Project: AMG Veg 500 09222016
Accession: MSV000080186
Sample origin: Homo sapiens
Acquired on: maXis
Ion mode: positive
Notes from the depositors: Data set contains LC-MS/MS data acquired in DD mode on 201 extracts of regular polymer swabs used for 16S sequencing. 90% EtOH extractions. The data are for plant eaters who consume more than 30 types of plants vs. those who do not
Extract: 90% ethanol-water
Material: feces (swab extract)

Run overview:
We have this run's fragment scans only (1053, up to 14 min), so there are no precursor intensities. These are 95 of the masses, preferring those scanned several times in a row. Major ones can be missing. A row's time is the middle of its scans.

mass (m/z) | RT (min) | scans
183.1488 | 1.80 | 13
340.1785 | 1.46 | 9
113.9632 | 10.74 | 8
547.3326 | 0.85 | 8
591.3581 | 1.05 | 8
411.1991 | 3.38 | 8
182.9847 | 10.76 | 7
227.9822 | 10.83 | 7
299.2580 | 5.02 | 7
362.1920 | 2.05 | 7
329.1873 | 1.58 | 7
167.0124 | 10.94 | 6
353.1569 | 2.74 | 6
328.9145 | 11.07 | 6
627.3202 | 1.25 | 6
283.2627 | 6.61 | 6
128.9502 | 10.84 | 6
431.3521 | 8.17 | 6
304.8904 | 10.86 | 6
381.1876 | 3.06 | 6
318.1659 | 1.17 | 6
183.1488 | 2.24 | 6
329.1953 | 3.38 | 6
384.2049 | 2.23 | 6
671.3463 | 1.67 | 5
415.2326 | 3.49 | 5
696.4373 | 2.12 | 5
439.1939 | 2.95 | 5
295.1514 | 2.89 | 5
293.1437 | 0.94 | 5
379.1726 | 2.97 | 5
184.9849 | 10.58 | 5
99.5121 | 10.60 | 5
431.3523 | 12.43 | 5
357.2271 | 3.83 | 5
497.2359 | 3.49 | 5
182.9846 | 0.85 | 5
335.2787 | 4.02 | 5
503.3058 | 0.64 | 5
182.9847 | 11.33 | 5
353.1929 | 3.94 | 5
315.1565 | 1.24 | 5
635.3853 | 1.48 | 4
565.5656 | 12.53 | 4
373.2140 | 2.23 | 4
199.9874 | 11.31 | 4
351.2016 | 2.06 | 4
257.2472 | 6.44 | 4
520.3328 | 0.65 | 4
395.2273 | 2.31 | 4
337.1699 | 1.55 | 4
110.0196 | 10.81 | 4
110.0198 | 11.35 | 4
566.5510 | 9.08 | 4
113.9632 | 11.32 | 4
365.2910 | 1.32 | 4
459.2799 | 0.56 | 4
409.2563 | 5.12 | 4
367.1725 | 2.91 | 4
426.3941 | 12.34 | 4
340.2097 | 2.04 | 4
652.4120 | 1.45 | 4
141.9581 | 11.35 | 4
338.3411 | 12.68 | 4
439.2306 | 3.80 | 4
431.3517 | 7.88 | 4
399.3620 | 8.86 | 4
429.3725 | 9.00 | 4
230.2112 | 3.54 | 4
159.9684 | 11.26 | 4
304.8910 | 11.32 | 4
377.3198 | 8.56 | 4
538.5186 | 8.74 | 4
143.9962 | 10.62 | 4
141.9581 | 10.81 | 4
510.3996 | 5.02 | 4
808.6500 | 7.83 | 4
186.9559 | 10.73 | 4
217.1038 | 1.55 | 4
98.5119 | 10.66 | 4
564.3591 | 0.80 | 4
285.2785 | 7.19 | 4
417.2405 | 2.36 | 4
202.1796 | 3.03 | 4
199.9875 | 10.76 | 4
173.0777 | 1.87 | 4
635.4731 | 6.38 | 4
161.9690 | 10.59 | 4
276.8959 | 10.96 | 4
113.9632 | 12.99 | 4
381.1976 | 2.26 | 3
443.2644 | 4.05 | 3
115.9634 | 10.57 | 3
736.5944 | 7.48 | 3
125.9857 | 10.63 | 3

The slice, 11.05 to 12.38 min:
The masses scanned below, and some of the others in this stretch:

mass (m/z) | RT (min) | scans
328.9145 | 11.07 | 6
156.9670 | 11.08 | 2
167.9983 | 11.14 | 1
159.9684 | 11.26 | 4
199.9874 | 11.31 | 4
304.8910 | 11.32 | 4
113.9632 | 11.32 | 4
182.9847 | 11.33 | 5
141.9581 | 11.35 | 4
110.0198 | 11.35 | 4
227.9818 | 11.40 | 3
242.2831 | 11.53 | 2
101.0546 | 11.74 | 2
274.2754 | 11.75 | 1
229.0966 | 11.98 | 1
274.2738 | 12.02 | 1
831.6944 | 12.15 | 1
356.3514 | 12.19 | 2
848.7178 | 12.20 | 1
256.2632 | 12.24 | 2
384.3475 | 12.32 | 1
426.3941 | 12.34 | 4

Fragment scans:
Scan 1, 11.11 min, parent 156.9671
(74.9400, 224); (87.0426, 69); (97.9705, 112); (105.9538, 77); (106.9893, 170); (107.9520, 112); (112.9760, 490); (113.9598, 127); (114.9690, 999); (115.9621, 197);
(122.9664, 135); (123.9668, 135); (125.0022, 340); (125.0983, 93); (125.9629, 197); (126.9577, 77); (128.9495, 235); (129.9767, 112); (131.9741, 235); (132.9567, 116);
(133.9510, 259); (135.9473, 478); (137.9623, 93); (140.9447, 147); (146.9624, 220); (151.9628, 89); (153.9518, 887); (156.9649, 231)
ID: Losses from the precursor: HNCO to 113.9598, CO2 to 112.9760.

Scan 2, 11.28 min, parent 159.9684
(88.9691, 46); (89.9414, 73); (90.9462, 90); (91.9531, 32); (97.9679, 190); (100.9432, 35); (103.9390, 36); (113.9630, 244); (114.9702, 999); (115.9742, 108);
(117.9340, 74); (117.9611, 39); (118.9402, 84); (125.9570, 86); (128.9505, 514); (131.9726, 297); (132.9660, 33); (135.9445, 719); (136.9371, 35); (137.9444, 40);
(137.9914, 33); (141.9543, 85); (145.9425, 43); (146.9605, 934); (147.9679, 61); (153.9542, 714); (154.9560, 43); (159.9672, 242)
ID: Reads as inorganic or metal-containing ion.

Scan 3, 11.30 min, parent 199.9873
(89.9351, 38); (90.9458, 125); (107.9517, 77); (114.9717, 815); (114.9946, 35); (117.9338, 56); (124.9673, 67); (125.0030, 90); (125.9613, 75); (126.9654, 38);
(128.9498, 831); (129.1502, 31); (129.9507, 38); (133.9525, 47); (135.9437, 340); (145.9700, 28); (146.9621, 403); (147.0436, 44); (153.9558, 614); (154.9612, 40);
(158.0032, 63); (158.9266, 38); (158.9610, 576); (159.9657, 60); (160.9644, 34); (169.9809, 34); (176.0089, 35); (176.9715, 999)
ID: Reads as inorganic or metal-containing ion.

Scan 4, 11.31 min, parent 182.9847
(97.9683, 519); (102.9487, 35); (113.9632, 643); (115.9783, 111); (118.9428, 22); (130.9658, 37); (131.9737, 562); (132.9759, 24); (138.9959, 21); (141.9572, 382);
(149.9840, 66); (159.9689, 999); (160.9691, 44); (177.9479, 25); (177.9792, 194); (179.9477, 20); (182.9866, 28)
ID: Reads as inorganic or metal-containing ion.

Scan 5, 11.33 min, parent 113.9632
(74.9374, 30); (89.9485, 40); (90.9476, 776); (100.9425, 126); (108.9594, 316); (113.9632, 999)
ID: Probably not a sample metabolite as such: iron adduct ion, FeC2H4NO+. This scan alone may not settle the call.

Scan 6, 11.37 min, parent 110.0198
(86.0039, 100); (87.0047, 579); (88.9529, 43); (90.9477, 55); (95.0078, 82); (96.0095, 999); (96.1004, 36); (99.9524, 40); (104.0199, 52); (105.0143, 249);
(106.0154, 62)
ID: Reads as inorganic or metal-containing ion. This scan alone may not settle the call.

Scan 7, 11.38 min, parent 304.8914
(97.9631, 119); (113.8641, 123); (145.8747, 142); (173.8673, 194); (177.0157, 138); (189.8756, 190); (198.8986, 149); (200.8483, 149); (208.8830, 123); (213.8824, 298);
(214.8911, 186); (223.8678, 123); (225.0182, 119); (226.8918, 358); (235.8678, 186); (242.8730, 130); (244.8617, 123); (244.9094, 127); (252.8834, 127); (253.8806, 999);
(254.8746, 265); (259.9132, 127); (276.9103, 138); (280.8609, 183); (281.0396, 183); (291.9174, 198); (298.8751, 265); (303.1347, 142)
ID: Reads as inorganic or metal-containing ion.

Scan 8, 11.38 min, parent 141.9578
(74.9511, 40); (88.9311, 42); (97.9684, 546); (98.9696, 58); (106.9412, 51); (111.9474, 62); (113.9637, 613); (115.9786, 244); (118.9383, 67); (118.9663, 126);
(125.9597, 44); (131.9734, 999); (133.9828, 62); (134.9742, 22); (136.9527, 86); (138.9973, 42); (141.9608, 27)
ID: Reads as inorganic or metal-containing ion.

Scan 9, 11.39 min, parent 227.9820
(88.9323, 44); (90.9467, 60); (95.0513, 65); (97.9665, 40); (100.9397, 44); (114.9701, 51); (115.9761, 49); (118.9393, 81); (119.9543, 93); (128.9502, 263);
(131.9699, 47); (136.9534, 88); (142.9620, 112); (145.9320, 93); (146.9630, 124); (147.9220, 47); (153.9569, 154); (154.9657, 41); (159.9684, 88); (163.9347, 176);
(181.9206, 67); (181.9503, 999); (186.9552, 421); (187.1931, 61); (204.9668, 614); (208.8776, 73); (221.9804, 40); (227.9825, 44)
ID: Reads as inorganic or metal-containing ion.

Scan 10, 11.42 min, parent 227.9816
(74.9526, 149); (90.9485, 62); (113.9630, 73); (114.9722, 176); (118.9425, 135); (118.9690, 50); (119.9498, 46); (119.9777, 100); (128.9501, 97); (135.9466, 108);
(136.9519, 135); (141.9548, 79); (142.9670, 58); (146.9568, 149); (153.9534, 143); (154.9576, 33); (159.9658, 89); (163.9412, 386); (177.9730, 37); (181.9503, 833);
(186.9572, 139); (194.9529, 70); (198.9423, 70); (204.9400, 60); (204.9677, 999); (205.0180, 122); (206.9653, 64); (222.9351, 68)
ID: Reads as inorganic or metal-containing ion.

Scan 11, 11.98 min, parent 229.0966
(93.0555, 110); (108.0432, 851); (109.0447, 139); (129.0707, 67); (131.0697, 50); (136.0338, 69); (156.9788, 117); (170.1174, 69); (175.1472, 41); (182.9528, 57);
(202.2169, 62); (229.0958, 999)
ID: C13H13N2O2+; most likely C13H12N2O2 as [M+H]+. No structure assigned.
Peak formulas, by exact mass: 108.0432 C6H6NO+ loss of C7H7NO; 229.0958 C13H13N2O2+ (precursor)
Structure candidates for C13H12N2O2 [M+H]+, most likely first: 2-amino-5-(4-aminophenoxy)benzaldehyde, Nc1ccc(Oc2ccc(N)c(C=O)c2)cc1: 0.09; N-[4-(4-aminophenoxy)phenyl]formamide, Nc1ccc(Oc2ccc(NC=O)cc2)cc1 (in silico): 0.07; something else: 0.84

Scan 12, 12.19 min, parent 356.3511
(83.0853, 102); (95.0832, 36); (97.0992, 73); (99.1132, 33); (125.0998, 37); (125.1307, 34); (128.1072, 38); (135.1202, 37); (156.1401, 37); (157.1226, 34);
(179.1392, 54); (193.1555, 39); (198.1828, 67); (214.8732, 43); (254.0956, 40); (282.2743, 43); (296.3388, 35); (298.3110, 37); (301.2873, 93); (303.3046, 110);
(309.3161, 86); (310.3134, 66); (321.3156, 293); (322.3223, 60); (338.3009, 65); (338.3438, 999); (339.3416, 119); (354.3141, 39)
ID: Ion formula C22H46NO2+; adduct and structure open.

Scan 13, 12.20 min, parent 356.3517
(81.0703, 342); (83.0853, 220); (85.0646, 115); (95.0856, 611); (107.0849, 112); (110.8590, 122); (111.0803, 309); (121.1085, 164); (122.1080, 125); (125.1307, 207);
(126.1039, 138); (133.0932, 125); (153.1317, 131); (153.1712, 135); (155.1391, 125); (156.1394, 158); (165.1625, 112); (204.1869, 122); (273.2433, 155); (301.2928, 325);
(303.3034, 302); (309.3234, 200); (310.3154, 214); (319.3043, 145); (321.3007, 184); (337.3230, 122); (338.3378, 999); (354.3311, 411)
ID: Ion formula probably C22H46NO2+.

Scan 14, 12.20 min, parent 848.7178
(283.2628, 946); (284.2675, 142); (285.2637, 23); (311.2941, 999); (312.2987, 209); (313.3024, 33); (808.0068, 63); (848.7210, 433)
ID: Tentatively CCCCCCCCCCCCCCCCCC(=O)OCCOCCOCCOCCOCCOCCOCCOC(=O)CCCCCCCCCCCCCCC or a related isomer (C48H94O10, [M+NH4]+). Class: Glycerolipids.
Peak formulas, by exact mass: 283.2628 C18H35O2+; 311.2941 C20H39O2+; 848.7210 C48H98NO10+ (precursor)
Structure candidates for C48H94O10 [M+NH4]+, most likely first: CCCCCCCCCCCCCCCCCC(=O)OCCOCCOCCOCCOCCOCCOCCOC(=O)CCCCCCCCCCCCCCC: 0.49; something else: 0.51

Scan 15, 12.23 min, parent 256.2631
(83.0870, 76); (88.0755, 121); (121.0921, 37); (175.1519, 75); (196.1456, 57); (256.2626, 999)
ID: C16H34NO+; most likely C16H33NO as [M+H]+. No structure assigned.

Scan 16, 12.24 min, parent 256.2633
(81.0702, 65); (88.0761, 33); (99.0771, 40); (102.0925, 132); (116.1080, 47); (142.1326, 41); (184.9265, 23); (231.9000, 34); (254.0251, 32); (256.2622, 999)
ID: Ion formula probably C16H34NO+.

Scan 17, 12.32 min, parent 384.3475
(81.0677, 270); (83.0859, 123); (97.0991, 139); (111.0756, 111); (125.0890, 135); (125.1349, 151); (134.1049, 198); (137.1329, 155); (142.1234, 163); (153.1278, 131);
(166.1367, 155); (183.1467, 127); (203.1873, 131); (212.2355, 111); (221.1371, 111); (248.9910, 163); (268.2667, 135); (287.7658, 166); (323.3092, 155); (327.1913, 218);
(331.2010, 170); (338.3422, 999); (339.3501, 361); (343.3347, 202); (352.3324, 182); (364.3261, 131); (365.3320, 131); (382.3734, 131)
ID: Ion formula C23H46NO3+; adduct and structure open.

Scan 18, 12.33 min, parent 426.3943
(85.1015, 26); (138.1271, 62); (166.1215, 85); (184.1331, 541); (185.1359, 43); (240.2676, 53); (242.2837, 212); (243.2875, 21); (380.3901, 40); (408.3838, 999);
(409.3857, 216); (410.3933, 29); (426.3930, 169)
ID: C26H52NO3+; most likely C26H51NO3 as [M+H]+. No structure assigned.

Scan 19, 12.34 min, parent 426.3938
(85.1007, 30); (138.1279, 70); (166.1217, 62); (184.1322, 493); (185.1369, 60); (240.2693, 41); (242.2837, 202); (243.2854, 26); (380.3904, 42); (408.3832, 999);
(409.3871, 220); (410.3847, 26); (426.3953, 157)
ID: C26H52NO3+; most likely C26H51NO3 as [M+H]+. No structure assigned. Class: Fatty Acyls.
Peak formulas, by exact mass: 138.1279 C9H16N+; 166.1217 C10H16NO+; 184.1322 C10H18NO2+; 242.2837 C16H36N+ loss of C10H16O3; 408.3832 C26H50NO2+ loss of H2O; 426.3953 C26H52NO3+ (precursor)
Structure candidates for C26H51NO3 [M+H]+, most likely first: CCCCCCCCCCCCCCCCNC(=O)CCCCCCCCC(=O)O (in silico): 0.18; something else: 0.82

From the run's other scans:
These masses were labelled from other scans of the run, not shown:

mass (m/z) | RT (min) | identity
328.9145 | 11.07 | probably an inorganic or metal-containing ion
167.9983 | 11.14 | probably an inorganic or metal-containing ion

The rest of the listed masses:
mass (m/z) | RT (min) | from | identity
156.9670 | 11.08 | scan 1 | unlabelled
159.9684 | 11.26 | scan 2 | probably an inorganic or metal-containing ion
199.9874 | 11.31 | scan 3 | probably an inorganic or metal-containing ion
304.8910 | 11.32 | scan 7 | probably an inorganic or metal-containing ion
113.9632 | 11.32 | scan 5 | probably an iron adduct ion
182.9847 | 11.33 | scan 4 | probably an inorganic or metal-containing ion
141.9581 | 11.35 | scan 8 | probably an inorganic or metal-containing ion
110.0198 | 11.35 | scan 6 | probably an inorganic or metal-containing ion
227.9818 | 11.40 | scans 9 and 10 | probably an inorganic or metal-containing ion
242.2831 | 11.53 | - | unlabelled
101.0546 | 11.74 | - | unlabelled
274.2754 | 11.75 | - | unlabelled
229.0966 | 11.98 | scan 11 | probably C13H12N2O2 [M+H]+
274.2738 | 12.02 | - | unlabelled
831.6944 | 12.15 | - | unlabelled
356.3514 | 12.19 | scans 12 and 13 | probably C22H46NO2+
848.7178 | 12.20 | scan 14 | tentatively CCCCCCCCCCCCCCCCCC(=O)OCCOCCOCCOCCOCCOCCOCCOC(=O)CCCCCCCCCCCCCCC or an isomer, C48H94O10 [M+NH4]+, usually a lab contaminant
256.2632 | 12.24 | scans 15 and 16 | probably C16H33NO [M+H]+
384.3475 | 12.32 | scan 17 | probably C23H46NO3+
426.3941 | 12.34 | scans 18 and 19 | probably C26H51NO3 [M+H]+